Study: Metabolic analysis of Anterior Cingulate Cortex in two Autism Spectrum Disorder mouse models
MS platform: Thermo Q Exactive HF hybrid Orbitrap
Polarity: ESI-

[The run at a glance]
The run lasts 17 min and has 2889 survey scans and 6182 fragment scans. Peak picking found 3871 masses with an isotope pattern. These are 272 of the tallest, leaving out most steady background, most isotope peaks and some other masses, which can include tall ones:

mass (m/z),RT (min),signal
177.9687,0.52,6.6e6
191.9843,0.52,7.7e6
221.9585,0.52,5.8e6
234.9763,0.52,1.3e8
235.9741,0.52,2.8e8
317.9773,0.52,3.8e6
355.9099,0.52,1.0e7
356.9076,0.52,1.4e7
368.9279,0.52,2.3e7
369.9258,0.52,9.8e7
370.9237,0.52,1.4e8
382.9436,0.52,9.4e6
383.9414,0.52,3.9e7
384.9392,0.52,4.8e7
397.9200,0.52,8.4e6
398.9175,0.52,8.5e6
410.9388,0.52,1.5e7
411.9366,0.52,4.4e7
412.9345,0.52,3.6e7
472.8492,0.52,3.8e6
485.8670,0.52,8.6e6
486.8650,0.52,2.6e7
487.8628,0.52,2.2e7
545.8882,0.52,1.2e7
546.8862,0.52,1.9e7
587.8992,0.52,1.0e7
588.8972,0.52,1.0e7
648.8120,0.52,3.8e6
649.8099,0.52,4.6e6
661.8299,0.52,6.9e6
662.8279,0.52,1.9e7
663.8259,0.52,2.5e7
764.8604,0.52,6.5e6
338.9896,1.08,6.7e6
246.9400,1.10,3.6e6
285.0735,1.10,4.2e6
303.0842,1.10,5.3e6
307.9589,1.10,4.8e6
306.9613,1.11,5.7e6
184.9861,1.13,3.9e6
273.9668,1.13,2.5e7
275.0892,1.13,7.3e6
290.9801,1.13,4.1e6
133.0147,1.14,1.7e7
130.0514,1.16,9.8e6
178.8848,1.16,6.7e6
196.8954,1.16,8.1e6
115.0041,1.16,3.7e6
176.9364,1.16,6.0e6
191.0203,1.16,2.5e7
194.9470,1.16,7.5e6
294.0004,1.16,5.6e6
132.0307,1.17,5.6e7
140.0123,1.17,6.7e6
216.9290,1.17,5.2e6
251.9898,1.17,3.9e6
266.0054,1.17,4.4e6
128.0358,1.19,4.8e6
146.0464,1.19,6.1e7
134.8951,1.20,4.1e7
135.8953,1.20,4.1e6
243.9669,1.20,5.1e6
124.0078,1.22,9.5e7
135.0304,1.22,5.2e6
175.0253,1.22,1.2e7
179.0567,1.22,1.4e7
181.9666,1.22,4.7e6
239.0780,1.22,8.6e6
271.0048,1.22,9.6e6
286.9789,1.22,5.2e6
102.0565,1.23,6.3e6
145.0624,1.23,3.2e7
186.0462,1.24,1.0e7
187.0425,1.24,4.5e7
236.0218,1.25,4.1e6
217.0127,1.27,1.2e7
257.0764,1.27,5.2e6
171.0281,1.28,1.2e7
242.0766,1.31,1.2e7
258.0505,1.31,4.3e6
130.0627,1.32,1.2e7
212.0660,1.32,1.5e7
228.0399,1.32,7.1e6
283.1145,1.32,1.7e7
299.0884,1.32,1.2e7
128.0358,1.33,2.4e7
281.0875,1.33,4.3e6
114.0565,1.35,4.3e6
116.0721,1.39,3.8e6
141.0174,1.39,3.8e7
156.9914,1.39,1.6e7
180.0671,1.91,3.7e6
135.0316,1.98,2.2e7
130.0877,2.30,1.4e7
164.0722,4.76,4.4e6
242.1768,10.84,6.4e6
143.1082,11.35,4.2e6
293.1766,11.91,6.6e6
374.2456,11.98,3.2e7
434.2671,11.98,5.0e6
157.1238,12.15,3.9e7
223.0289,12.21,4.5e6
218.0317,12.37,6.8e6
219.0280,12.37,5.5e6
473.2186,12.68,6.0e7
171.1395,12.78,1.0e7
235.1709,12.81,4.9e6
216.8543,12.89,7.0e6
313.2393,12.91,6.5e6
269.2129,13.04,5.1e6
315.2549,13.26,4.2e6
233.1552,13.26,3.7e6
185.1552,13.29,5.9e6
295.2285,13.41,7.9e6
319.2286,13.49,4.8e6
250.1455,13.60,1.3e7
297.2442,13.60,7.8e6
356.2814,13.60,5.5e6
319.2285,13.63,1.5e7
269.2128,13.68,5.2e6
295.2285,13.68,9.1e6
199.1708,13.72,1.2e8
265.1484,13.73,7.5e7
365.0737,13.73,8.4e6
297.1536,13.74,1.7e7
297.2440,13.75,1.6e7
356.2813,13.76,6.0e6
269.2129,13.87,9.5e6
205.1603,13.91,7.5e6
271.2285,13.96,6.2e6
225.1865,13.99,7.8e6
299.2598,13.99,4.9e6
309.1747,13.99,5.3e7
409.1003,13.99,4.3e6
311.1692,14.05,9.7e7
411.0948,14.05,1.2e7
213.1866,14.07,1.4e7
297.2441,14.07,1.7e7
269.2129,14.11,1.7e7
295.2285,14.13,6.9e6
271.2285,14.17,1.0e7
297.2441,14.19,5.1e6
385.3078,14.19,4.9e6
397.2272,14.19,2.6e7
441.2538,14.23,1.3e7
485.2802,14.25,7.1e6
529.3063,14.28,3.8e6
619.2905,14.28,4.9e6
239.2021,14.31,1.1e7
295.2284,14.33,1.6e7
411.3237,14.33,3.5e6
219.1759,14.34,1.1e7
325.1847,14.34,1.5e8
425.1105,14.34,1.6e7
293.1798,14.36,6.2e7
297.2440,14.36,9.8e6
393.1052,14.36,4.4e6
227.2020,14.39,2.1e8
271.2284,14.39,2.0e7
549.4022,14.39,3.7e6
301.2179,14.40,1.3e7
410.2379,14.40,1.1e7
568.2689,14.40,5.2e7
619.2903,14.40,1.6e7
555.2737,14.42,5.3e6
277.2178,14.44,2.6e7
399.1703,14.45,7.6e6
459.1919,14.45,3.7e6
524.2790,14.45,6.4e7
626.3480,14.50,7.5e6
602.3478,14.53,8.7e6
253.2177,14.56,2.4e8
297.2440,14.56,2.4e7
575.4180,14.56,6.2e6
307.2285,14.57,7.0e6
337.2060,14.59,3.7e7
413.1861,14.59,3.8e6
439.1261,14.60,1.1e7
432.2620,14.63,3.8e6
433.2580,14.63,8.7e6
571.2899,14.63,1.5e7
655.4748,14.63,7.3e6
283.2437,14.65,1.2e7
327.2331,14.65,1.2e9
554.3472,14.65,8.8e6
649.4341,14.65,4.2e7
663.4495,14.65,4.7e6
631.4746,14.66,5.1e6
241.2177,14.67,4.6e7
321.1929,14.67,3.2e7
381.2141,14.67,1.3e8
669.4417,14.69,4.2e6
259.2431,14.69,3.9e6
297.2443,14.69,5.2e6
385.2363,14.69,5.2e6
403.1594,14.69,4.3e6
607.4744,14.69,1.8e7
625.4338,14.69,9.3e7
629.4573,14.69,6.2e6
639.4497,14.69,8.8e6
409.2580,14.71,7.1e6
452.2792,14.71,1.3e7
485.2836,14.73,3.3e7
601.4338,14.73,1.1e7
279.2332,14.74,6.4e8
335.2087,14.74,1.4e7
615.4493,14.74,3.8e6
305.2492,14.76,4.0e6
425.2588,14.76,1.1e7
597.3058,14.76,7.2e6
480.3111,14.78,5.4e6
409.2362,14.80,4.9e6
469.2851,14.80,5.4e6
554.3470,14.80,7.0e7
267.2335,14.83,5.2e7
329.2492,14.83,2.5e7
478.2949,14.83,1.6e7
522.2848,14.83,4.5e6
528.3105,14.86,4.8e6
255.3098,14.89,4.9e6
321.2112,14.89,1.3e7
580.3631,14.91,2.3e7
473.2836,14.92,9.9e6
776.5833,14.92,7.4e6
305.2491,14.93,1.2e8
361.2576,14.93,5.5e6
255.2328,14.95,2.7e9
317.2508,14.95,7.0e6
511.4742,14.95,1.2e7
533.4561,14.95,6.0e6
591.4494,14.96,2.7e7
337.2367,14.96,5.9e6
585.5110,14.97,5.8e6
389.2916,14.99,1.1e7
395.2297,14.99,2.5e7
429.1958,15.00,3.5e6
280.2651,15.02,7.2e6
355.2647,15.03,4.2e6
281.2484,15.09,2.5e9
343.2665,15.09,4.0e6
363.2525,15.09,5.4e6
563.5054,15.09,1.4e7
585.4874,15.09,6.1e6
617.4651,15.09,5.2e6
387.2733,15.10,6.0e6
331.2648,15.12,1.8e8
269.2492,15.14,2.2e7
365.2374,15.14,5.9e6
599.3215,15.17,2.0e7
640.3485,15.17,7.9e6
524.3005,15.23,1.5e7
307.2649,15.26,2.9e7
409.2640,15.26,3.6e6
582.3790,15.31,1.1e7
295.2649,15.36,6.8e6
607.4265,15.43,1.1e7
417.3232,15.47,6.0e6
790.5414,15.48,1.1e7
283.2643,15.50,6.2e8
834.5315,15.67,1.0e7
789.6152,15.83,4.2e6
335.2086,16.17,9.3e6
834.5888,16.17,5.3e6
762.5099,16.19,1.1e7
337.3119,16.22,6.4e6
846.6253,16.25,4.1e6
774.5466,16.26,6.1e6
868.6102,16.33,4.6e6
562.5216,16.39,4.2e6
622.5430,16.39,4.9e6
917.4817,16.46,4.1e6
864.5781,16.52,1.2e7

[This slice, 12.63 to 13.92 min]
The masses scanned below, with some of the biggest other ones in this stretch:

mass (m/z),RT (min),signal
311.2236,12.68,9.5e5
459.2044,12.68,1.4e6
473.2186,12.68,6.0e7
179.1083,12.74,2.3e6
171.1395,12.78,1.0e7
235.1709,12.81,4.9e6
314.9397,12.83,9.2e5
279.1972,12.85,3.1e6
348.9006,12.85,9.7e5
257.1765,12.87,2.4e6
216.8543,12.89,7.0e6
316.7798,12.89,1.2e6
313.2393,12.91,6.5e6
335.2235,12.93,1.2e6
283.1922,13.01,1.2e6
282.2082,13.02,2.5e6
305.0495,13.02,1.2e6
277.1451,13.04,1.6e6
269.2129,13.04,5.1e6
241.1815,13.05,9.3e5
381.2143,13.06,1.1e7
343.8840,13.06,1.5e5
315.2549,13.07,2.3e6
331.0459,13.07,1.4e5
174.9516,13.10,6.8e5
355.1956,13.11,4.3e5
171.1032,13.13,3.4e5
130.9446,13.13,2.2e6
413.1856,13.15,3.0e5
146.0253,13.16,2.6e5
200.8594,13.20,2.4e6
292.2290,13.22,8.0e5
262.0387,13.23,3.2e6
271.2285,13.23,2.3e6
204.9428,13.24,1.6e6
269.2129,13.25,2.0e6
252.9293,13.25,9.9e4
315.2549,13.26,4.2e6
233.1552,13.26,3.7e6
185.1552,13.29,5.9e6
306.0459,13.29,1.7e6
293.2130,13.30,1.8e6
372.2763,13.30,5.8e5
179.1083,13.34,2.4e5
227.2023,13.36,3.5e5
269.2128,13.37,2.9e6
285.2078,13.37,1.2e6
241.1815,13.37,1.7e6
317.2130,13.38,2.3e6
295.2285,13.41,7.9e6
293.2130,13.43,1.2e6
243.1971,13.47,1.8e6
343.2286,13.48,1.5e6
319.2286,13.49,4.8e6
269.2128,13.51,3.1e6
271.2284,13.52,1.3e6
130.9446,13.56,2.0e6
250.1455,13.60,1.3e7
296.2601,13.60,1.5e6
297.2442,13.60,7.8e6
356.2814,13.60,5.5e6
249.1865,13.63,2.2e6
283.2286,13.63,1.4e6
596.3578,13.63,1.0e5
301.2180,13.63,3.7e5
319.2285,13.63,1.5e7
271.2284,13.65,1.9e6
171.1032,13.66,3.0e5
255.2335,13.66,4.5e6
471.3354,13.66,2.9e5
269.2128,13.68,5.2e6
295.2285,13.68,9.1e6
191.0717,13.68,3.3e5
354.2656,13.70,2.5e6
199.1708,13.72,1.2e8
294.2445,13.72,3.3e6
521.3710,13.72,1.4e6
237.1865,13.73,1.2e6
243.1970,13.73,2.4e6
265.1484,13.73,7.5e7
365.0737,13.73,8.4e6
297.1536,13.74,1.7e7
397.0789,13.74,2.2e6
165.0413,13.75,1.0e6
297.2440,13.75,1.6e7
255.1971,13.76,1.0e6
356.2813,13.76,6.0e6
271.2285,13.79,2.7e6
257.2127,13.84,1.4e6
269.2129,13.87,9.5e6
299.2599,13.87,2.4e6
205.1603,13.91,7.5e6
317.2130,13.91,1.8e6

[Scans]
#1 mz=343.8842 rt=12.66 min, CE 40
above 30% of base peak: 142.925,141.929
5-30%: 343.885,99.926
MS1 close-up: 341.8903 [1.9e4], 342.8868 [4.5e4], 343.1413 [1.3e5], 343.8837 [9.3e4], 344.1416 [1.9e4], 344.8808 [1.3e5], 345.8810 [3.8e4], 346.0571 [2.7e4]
Likely inorganic or metal-containing ion. (p = 0.80) The spectrum may be mixed.

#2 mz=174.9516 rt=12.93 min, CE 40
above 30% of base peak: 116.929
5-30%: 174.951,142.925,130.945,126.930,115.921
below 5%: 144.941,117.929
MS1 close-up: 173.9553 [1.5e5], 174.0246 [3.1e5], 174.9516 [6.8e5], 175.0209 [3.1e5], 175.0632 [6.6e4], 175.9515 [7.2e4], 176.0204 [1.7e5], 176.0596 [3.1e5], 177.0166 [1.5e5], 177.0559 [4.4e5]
Likely inorganic or metal-containing ion. (p = 0.80)

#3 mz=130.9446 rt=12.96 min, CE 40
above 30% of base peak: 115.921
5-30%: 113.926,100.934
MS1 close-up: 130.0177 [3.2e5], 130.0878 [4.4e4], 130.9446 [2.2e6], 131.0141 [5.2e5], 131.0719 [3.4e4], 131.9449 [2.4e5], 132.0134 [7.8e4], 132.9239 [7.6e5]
Likely inorganic or metal-containing ion. (p = 0.80)

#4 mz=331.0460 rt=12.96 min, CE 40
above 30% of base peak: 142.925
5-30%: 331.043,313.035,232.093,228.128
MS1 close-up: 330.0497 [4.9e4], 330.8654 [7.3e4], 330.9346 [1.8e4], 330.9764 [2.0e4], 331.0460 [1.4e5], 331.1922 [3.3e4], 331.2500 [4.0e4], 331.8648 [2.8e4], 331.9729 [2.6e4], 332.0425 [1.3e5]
Likely inorganic or metal-containing ion. This scan alone may not settle the call. (p = 0.78) The spectrum may be mixed.

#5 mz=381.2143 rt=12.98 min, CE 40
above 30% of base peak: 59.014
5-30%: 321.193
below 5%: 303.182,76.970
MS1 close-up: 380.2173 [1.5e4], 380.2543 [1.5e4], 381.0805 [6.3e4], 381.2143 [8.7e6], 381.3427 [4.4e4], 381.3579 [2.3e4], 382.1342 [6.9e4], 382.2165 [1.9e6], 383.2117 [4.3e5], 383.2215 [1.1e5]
Losses from the precursor: C2H4O2 to 321.193. Formula candidates: C17H33O9- 0.82. Assuming C17H33O9-: fragments: 321.193 C15H29O7-, 59.014 C2H3O2-. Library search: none.

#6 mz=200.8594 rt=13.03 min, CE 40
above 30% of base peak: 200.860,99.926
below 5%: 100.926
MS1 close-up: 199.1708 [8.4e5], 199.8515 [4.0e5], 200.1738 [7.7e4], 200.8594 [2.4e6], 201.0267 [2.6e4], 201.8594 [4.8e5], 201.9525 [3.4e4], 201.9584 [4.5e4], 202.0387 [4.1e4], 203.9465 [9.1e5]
Likely inorganic or metal-containing ion. This scan alone may not settle the call. (p = 0.78)

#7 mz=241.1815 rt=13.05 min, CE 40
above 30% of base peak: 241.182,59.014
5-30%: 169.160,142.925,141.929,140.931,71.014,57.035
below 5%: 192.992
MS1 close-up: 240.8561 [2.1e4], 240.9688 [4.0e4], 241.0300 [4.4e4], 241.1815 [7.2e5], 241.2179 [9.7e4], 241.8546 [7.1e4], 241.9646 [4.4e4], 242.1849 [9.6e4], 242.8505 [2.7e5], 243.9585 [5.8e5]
Likely formula C14H26O3 ([M-H]-, ion C14H25O3-). (p = 0.99). Likely class: Fatty Acyls.
Possible structures for C14H26O3 [M-H]- (probability): 5-oxotetradecanoic acid, CCCCCCCCCC(=O)CCCC(=O)O, p=0.48; 4,8-dimethyl-7-oxododecanoic acid, CCCCC(C)C(=O)CCC(C)CCC(=O)O, p=0.09; none of these, p=0.43
Fragment ions: 241.182 C14H25O3- (precursor); 169.160 C11H21O- loss of C3H4O2; 71.014 C3H3O2-; 59.014 C2H3O2-; 57.035 C3H5O-

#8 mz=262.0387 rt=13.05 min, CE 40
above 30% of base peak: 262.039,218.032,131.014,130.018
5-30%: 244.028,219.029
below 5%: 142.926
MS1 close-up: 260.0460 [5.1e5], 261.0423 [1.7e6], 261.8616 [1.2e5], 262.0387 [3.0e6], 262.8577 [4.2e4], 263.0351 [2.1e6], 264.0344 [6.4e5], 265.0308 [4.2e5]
Likely metal adduct ion. (p = 0.60)

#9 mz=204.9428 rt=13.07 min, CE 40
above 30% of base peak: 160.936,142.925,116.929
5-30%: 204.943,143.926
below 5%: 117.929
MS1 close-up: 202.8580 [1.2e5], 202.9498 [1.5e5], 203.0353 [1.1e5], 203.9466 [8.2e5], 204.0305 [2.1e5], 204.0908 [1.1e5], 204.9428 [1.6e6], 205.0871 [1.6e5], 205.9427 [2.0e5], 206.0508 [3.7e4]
Likely inorganic or metal-containing ion. (p = 0.80)

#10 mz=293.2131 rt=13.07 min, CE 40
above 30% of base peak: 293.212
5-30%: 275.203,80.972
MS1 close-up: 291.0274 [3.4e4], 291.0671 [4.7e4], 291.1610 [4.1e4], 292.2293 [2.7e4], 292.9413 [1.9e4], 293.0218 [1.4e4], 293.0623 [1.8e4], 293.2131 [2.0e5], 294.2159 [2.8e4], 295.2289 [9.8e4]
Composition C18H29O3-; not identified further. This scan alone may not settle the call. (p = 0.98).
Fragment ions: 293.212 C18H29O3- (precursor); 275.203 C18H27O2- loss of H2O

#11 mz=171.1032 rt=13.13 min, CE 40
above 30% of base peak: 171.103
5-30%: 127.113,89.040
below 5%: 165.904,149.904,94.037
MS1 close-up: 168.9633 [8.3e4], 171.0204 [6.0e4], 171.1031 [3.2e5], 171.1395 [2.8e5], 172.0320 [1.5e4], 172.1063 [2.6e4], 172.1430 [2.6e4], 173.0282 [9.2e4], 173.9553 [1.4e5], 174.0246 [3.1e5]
Composition C9H15O3-; not identified further. The spectrum may be mixed.

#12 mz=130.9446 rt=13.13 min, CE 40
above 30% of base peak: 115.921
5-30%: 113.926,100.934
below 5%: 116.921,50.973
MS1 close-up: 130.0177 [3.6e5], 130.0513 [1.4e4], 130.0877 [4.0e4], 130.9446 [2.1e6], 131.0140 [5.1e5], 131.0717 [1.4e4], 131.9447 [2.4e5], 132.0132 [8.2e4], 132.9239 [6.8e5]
Likely inorganic or metal-containing ion. (p = 0.80)

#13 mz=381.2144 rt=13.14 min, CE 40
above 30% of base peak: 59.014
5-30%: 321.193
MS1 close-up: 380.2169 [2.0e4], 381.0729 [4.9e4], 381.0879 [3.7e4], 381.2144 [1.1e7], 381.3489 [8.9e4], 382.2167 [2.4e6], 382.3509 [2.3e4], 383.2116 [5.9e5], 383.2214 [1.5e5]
Losses from the precursor: C2H4O2 to 321.193. Formula candidates: C17H33O9- 0.73. Assuming C17H33O9-: assigned product ions: 321.193 C15H29O7-, 59.014 C2H3O2-. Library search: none.

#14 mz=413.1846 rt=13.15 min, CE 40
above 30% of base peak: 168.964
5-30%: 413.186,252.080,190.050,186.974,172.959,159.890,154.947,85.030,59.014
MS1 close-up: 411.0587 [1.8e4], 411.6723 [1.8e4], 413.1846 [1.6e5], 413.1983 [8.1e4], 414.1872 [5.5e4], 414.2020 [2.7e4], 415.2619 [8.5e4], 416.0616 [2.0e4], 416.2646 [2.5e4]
No formula scored well. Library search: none.

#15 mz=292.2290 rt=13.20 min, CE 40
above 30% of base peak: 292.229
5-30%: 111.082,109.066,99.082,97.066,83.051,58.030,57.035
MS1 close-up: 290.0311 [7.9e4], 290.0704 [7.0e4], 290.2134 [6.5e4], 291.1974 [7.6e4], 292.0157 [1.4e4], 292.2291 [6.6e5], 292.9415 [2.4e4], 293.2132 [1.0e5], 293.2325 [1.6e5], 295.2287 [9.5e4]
Composition C18H30NO2-; not identified further. (p = 0.96).
Fragment ions: 292.229 C18H30NO2- (precursor); 111.082 C7H11O-; 109.066 C7H9O-; 99.082 C6H11O-; 97.066 C6H9O-; 83.051 C5H7O-; 58.030 C2H4NO-; 57.035 C3H5O-

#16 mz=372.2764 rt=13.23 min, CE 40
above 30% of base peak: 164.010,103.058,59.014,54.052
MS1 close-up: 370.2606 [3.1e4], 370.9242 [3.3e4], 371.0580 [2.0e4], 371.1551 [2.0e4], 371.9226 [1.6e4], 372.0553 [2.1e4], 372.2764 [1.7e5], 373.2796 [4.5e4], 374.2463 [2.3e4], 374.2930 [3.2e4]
Tentative composition C20H38NO5-.

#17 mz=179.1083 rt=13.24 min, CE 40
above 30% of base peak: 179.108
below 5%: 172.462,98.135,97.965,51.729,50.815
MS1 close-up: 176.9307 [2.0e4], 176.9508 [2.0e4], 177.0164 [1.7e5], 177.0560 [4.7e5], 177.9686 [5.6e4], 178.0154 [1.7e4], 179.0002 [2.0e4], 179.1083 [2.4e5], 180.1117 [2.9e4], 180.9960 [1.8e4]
Tentative composition C11H15O2-. This scan alone may not settle the call.

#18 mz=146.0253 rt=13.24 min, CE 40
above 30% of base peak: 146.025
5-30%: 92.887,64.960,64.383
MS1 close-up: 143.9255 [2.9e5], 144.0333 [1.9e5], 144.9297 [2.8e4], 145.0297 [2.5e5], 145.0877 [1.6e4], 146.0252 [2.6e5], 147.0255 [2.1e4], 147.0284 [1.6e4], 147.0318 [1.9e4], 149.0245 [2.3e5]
Tentative composition C8H4NO2-. This scan alone may not settle the call.

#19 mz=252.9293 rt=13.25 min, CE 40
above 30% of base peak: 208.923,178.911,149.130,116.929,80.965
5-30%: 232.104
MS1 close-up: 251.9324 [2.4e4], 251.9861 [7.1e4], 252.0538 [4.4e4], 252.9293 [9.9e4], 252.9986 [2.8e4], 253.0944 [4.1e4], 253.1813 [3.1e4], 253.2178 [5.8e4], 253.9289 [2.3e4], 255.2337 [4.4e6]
Likely inorganic or metal-containing ion. (p = 0.80) The spectrum may be mixed.

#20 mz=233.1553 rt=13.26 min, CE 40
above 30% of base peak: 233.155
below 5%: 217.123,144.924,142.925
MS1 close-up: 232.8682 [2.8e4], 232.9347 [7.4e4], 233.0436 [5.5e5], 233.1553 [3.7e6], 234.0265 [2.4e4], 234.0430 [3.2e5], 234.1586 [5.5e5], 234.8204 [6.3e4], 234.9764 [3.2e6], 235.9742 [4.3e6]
Composition C15H21O2-; not identified further. This scan alone may not settle the call.

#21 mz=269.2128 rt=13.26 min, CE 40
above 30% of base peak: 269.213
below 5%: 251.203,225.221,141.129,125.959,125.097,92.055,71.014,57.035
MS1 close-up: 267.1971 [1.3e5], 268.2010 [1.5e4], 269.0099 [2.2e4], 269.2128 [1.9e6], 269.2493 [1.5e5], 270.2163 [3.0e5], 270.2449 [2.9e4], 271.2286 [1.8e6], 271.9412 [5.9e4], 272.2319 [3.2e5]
Composition C16H29O3-; not identified further. (p = 0.94).
Fragment ions: 269.213 C16H29O3- (precursor); 251.203 C16H27O2- loss of H2O; 141.129 C9H17O-; 125.097 C8H13O-; 71.014 C3H3O2-; 57.035 C3H5O-

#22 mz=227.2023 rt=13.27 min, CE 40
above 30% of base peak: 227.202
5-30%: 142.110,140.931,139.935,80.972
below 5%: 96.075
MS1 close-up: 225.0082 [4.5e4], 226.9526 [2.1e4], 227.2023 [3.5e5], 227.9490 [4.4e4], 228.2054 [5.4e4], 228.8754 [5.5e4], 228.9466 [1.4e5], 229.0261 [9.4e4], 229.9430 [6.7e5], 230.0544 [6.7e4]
Composition C14H27O2-; not identified further.

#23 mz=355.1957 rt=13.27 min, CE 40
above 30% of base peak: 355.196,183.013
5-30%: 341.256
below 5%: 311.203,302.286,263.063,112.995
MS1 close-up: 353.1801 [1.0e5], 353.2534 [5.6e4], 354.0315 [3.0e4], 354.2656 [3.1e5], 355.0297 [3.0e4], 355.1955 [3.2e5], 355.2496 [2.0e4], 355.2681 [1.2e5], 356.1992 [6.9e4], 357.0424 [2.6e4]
Formula candidates: C19H31O4S- 0.14. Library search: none.

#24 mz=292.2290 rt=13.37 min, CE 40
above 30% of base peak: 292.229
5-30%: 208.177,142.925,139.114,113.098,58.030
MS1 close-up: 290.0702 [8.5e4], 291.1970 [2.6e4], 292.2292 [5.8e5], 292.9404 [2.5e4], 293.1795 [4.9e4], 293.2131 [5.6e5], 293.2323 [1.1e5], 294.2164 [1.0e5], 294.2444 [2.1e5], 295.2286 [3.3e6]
Composition C18H30NO2-; not identified further. (p = 0.92).
Fragment ions: 292.229 C18H30NO2- (precursor); 139.114 C9H15O-; 113.098 C7H13O-; 58.030 C2H4NO-

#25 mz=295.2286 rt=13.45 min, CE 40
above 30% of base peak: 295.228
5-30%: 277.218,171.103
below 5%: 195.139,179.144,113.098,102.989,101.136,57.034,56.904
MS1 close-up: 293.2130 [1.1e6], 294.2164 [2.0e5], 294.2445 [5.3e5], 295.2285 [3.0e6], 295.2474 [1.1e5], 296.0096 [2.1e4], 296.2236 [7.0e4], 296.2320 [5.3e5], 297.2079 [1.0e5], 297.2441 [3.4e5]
Composition C18H31O3-; not identified further. (p = 1.00). Likely class: Fatty Acyls.
Fragment ions: 295.228 C18H31O3- (precursor); 277.218 C18H29O2- loss of H2O; 195.139 C12H19O2-; 179.144 C12H19O-; 171.103 C9H15O3-; 113.098 C7H13O-; 57.034 C3H5O-

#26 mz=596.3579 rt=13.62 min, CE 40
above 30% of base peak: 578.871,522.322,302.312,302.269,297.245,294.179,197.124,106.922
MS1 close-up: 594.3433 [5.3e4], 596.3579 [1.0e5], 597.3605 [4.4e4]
Tentative composition C28H55NO10P-. (p = 0.82). Likely class: Glycerophospholipids. This scan alone may not settle the call.
Possible structures for C27H54NO8P [M+HCOO]- (probability): CCCCCCCCCCCCCC(=O)OCC(O)COP(=O)(O)OCCNC(=O)CCCCCCC, p=0.08; CCCCCCCCCCCCCCCC(=O)OCC(O)COP(=O)(O)OCCNC(=O)CCCCC, p=0.04; CCCCCCCCCCCC(=O)OCC(O)COP(=O)(O)OCCNC(=O)CCCCCCCCC, p=0.04; CCCCCCCCCCCC(=O)NCCOP(=O)(O)OCC(O)COC(=O)CCCCCCCCC, p=0.03; none of these, p=0.81
Fragment ions: 522.322 C25H49NO8P- loss of C3H6O2; 297.245 C18H33O3-

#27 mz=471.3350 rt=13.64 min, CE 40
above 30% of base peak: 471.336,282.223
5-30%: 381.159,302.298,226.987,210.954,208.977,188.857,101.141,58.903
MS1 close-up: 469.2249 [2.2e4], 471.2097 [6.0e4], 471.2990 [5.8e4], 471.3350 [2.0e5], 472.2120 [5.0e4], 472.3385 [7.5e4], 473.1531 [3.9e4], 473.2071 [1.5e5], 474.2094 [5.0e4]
Formula candidates: C27H43N4O3- 0.08. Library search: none.

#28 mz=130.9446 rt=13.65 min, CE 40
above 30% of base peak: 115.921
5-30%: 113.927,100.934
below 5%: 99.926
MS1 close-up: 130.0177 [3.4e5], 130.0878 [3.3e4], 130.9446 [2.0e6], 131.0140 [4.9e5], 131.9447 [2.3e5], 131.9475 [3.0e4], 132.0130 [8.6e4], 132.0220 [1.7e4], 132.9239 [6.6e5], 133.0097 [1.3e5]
Likely inorganic or metal-containing ion. (p = 0.80)

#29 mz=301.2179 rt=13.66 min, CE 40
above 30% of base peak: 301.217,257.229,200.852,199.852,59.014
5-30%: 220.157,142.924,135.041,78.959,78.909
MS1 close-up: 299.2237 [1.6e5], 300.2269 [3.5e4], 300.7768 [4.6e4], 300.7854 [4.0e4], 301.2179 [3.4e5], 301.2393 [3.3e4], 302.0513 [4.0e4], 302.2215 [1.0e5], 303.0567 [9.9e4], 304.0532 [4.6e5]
Tentative composition C20H29O2-. This ion alone may not settle the call. Much of the strong signal is not assigned to this ion.

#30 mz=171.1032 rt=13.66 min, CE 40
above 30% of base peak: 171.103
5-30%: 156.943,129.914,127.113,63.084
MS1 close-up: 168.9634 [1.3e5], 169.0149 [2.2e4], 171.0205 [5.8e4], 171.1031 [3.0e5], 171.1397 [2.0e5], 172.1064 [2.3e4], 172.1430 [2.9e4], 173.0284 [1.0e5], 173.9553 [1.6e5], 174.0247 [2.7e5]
Composition C9H15O3-; not identified further. Possibly formed in the source.

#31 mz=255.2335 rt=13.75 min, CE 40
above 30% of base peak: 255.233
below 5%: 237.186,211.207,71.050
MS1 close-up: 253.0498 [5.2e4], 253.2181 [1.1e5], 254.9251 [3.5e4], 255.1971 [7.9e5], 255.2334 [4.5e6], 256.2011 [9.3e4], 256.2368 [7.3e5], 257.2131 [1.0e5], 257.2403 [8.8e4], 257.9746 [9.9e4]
Composition C16H31O2-; not identified further. (p = 1.00).
Fragment ions: 255.233 C16H31O2- (precursor); 211.207 C14H27O- loss of C2H4O; 71.050 C4H7O-

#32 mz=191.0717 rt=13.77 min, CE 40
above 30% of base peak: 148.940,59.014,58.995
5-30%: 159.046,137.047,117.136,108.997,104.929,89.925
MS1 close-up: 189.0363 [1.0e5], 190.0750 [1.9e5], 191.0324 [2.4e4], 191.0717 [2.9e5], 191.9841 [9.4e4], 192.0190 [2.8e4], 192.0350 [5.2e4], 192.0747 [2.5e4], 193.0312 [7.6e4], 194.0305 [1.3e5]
Losses from the precursor: CH4O to 159.046. No formula scored well. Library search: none.

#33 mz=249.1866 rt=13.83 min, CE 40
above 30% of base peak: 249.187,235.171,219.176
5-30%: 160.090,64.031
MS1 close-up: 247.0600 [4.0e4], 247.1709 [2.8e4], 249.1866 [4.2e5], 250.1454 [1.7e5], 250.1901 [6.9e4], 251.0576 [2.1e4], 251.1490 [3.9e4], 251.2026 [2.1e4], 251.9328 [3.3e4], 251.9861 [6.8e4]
Likely formula C16H26O2 ([M-H]-, ion C16H25O2-). (p = 0.99).
Possible structures for C16H26O2 [M-H]- (probability): 2,6-ditert-butyl-4-(methoxymethyl)phenol, COCc1cc(C(C)(C)C)c(O)c(C(C)(C)C)c1, p=0.24; 4-(methoxymethyl)-2,6-bis(2-methylpropyl)phenol, COCc1cc(CC(C)C)c(O)c(CC(C)C)c1, p=0.06; Cc1cc(C(C)(C)CC(C)(C)C)cc(CO)c1O, p=0.06; 2,6-di(butan-2-yl)-4-(methoxymethyl)phenol, CCC(C)c1cc(COC)cc(C(C)CC)c1O, p=0.04; none of these, p=0.60
Fragment ions: 249.187 C16H25O2- (precursor); 235.171 C15H23O2- loss of CH2; 219.176 C15H23O- loss of CH2O; 160.090 C11H12O-•; 64.031 C5H4-•

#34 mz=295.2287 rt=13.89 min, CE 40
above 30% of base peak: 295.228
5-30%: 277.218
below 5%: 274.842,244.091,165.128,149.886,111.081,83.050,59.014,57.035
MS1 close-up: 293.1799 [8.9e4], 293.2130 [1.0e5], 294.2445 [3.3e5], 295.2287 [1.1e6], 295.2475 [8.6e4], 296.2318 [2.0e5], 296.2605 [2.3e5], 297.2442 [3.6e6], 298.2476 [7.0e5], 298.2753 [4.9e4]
Composition C18H31O3-; not identified further. (p = 0.99).
Fragment ions: 295.228 C18H31O3- (precursor); 277.218 C18H29O2- loss of H2O; 111.081 C7H11O-; 83.050 C5H7O-; 59.014 C2H3O2-; 57.035 C3H5O-

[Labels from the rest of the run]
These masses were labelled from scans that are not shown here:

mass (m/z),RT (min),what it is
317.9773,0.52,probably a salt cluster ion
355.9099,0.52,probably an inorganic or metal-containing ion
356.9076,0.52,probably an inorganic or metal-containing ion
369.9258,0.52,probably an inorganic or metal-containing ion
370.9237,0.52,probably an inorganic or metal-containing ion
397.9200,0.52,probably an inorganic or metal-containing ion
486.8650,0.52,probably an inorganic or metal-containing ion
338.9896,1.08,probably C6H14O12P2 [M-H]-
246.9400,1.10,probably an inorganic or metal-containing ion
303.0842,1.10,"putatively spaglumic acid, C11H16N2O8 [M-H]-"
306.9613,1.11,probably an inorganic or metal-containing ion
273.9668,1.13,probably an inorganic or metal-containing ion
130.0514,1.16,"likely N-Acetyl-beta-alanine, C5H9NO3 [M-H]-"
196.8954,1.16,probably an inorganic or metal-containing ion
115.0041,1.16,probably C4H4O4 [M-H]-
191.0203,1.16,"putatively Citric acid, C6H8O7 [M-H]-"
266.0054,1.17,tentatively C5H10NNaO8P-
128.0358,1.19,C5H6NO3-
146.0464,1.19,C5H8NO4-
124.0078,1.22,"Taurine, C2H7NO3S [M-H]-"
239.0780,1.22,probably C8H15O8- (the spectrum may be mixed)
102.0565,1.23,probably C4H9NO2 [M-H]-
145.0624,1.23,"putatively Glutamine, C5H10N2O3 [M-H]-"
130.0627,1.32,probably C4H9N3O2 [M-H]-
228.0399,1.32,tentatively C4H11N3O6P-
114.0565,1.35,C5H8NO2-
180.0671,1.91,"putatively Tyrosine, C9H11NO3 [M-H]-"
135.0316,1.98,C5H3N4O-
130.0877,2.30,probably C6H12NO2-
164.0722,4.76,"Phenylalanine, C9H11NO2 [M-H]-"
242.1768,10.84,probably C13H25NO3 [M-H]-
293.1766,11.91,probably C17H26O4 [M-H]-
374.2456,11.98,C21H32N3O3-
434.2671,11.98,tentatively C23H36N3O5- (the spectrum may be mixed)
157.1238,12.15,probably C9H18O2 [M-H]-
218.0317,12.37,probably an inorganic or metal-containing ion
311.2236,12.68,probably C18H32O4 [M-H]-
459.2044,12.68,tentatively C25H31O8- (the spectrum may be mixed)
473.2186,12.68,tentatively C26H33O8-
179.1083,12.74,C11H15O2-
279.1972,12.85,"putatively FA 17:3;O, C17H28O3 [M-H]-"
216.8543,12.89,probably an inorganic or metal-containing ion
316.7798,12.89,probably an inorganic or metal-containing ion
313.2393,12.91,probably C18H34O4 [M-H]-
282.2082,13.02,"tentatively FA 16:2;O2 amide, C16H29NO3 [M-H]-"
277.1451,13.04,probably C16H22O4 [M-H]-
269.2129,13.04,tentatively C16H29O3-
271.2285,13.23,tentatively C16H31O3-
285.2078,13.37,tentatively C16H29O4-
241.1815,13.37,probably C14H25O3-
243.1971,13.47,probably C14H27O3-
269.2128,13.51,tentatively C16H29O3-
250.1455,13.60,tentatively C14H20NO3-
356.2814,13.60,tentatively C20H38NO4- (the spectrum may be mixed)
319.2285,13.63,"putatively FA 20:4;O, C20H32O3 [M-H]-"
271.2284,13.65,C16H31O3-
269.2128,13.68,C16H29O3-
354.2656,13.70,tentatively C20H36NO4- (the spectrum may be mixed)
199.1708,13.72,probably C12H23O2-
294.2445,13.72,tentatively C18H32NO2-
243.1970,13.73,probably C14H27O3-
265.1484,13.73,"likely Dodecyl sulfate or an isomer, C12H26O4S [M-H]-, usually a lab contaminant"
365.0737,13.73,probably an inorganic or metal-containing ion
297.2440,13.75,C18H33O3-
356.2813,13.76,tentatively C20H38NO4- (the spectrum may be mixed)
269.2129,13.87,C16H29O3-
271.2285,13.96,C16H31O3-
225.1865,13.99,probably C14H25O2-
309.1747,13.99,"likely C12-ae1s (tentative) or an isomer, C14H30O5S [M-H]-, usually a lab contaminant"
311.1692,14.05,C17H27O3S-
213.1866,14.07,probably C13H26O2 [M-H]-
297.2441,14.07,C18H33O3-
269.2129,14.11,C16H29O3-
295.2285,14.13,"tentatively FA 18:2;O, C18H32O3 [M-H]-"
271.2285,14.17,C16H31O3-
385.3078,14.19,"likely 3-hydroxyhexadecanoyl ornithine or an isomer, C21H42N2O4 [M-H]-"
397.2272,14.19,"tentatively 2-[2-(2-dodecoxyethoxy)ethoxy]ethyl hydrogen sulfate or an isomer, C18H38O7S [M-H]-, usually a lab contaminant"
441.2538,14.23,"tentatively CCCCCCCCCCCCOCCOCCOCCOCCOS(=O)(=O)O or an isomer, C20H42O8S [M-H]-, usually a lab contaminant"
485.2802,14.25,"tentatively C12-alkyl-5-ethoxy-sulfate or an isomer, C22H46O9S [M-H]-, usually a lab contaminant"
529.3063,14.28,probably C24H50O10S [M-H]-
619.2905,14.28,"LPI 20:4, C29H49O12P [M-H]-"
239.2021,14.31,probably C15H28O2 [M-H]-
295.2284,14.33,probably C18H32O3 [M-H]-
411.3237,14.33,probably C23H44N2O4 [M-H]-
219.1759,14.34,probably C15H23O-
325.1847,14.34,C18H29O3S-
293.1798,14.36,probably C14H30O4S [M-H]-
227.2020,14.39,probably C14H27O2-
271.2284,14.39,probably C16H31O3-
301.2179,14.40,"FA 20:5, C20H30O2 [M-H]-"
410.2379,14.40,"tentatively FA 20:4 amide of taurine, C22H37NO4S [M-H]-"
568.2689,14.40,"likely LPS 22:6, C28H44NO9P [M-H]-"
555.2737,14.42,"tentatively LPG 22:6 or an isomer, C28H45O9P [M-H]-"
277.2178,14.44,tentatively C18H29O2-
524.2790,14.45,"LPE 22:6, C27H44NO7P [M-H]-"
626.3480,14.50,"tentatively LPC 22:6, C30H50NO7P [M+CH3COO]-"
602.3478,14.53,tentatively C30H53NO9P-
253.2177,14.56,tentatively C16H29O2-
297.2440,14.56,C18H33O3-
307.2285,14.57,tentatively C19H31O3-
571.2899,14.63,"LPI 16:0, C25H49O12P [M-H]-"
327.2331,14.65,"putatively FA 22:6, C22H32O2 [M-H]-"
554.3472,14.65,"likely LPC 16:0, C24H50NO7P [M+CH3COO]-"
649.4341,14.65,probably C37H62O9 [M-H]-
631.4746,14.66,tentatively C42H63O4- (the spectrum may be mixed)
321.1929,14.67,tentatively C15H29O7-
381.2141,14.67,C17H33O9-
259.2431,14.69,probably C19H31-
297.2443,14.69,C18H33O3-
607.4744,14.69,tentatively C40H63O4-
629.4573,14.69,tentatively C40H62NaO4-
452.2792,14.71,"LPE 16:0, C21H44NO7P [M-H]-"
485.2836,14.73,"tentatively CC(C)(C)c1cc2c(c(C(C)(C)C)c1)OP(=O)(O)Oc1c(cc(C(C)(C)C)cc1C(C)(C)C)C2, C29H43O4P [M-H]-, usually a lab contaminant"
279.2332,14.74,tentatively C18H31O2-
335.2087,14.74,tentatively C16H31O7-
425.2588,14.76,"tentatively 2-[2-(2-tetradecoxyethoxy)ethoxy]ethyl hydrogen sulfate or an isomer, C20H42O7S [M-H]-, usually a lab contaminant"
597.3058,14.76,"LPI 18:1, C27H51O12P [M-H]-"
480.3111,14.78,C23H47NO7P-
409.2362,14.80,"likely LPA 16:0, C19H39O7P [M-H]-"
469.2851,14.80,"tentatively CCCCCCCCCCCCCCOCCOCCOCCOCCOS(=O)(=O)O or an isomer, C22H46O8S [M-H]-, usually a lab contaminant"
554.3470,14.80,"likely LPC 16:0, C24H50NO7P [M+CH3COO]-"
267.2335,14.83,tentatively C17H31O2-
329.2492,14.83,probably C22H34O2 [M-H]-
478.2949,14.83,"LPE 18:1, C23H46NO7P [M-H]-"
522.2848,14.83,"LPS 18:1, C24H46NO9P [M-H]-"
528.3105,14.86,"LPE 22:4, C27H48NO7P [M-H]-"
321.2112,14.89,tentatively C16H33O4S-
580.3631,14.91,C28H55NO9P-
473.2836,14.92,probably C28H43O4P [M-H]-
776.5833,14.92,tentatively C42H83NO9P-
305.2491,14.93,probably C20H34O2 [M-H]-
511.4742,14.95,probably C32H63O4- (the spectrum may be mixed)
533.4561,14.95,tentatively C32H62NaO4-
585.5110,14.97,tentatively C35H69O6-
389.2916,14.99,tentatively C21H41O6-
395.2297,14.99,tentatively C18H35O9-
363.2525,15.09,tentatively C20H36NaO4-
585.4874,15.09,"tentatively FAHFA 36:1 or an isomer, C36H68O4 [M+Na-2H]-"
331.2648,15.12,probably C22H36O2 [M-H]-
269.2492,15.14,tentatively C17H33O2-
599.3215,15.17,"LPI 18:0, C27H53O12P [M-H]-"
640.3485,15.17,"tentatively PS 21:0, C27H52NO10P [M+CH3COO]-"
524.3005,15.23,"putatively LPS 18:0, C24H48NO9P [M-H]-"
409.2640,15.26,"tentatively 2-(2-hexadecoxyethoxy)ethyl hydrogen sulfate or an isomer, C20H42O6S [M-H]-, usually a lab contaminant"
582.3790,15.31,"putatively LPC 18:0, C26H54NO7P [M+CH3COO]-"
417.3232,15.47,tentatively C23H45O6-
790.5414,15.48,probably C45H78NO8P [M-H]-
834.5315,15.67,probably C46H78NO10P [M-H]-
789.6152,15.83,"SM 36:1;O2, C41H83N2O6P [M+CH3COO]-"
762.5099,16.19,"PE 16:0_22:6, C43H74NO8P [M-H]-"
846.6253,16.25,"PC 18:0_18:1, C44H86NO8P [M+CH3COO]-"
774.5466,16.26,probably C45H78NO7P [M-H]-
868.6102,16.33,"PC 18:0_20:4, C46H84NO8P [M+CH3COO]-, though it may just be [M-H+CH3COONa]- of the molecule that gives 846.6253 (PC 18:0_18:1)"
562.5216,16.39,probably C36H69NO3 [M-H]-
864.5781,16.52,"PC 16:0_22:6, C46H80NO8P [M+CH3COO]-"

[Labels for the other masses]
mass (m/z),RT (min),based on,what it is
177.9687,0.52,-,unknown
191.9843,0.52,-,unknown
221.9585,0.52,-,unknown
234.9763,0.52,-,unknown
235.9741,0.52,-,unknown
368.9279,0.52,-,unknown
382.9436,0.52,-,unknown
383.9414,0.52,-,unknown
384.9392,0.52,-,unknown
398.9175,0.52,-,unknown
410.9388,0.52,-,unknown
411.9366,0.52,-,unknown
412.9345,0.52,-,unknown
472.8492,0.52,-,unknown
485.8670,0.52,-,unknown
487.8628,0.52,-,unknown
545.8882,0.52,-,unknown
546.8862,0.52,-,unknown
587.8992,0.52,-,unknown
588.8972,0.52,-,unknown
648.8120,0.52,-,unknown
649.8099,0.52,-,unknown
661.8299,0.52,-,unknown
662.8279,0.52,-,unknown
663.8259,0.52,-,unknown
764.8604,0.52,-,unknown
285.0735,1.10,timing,probably [M-H-H2O]- of the molecule that gives 303.0842 (putatively spaglumic acid)
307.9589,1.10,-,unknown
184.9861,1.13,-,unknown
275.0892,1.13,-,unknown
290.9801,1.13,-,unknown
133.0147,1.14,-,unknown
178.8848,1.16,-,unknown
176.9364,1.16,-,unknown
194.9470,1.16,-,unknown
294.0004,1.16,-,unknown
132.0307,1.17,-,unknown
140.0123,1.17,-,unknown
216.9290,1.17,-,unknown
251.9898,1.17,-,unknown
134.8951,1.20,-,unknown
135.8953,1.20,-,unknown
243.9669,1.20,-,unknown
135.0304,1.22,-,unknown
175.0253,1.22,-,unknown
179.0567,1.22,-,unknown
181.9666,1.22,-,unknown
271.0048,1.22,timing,probably [2M+Na-2H]- of the molecule that gives 124.0078 (Taurine)
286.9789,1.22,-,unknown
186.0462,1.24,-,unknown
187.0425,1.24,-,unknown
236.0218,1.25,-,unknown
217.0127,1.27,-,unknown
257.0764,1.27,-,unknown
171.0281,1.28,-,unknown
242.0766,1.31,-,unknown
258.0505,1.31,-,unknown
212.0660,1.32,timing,probably [M-H+CH3COONa]- of the molecule that gives 130.0627 (C4H9N3O2)
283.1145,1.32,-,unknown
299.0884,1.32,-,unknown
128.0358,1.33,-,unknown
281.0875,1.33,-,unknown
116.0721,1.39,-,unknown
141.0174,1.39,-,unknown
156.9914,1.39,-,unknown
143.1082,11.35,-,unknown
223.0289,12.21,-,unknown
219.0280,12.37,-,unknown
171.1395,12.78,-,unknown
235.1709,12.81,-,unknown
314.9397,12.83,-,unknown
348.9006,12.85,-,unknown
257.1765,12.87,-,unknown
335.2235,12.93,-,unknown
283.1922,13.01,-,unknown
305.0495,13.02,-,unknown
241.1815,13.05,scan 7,probably C14H26O3 [M-H]-
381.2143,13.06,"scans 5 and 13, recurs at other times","unknown (perhaps background, or a peak's tail)"
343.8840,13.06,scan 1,probably an inorganic or metal-containing ion
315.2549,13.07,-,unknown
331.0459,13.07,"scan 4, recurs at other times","probably an inorganic or metal-containing ion (perhaps background, or a peak's tail)"
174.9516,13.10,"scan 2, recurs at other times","probably an inorganic or metal-containing ion (perhaps background, or a peak's tail)"
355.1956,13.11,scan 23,unknown
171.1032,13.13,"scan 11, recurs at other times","probably C9H15O3- (the spectrum may be mixed) (perhaps background, or a peak's tail)"
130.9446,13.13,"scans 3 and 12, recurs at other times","probably an inorganic or metal-containing ion (perhaps background, or a peak's tail)"
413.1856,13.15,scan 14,unknown
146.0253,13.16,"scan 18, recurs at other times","tentatively C8H4NO2- (perhaps background, or a peak's tail)"
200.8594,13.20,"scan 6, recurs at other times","probably an inorganic or metal-containing ion (perhaps background, or a peak's tail)"
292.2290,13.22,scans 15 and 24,C18H30NO2-
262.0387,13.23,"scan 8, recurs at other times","probably a metal adduct ion (perhaps background, or a peak's tail)"
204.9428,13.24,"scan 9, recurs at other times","probably an inorganic or metal-containing ion (perhaps background, or a peak's tail)"
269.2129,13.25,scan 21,C16H29O3-
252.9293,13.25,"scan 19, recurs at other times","probably an inorganic or metal-containing ion (perhaps background, or a peak's tail)"
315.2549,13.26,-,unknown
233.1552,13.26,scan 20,probably C15H21O2-
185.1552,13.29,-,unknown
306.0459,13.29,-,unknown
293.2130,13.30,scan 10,probably C18H29O3-
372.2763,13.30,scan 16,tentatively C20H38NO5-
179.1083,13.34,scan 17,tentatively C11H15O2-
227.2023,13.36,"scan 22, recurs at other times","probably C14H27O2- (perhaps background, or a peak's tail)"
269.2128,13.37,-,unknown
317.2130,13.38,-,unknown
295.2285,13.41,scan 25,C18H31O3-
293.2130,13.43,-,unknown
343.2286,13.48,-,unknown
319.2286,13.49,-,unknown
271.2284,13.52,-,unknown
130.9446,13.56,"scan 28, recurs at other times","probably an inorganic or metal-containing ion (perhaps background, or a peak's tail)"
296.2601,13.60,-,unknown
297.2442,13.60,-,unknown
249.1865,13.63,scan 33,probably C16H26O2 [M-H]-
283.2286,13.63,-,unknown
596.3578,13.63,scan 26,tentatively C28H55NO10P-
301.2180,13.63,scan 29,tentatively C20H29O2- (the spectrum may be mixed)
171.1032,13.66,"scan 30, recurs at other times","probably C9H15O3- (perhaps background, or a peak's tail)"
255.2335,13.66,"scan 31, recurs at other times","C16H31O2- (perhaps background, or a peak's tail)"
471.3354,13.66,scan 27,unknown
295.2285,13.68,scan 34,C18H31O3-
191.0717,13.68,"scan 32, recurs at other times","unknown (perhaps background, or a peak's tail)"
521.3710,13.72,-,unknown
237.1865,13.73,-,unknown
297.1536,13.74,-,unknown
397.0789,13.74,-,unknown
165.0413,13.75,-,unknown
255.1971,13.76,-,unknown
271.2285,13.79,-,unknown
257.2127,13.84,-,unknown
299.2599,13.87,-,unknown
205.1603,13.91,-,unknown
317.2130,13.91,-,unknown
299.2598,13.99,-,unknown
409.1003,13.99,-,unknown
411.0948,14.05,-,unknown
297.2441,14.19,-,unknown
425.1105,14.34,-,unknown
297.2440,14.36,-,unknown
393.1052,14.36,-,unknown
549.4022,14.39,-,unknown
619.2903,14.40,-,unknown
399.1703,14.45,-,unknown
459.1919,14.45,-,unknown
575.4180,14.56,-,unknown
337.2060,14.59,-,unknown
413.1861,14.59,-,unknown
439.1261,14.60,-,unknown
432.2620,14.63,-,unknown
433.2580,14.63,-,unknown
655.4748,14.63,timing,probably [2M-H]- of the molecule that gives 327.2331 (putatively FA 22:6)
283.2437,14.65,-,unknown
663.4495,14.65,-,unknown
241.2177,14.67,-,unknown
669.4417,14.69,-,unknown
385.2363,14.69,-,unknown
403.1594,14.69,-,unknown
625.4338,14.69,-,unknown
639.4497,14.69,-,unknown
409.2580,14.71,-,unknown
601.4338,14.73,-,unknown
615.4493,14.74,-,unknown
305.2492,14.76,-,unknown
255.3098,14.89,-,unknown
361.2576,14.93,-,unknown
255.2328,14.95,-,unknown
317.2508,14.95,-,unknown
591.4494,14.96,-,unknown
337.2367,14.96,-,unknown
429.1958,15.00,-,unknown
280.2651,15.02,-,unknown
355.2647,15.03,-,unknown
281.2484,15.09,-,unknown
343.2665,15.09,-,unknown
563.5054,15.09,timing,probably [M-H]- of the molecule that gives 585.4874 (tentatively FAHFA 36:1 or an isomer)
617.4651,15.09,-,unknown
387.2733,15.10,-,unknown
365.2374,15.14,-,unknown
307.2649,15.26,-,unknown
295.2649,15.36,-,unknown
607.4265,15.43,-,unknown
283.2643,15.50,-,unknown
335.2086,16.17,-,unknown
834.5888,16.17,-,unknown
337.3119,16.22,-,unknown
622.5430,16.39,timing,probably [M+CH3COO]- of the molecule that gives 562.5216 (C36H69NO3)
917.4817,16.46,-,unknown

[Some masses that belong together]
- At 1.10 min, 2 masses probably come from one molecule, putatively spaglumic acid (C11H16N2O8): 303.0842 [M-H]- and 285.0735 [M-H-H2O]-.
- At 1.22 min, 2 masses probably come from one molecule, Taurine (C2H7NO3S): 124.0078 [M-H]- and 271.0048 [2M+Na-2H]-.
- At 1.32 min, 2 masses probably come from one molecule, C4H9N3O2: 130.0627 [M-H]- and 212.0660 [M-H+CH3COONa]-.
- At 14.65 min, 2 masses probably come from one molecule, putatively FA 22:6 (C22H32O2): 327.2331 [M-H]- and 655.4748 [2M-H]-.
- At 15.09 min, 2 masses probably come from one molecule, tentatively FAHFA 36:1 or an isomer (C36H68O4): 585.4874 [M+Na-2H]- and 563.5054 [M-H]-.
- At 16.39 min, 2 masses probably come from one molecule, C36H69NO3: 562.5216 [M-H]- and 622.5430 [M+CH3COO]-.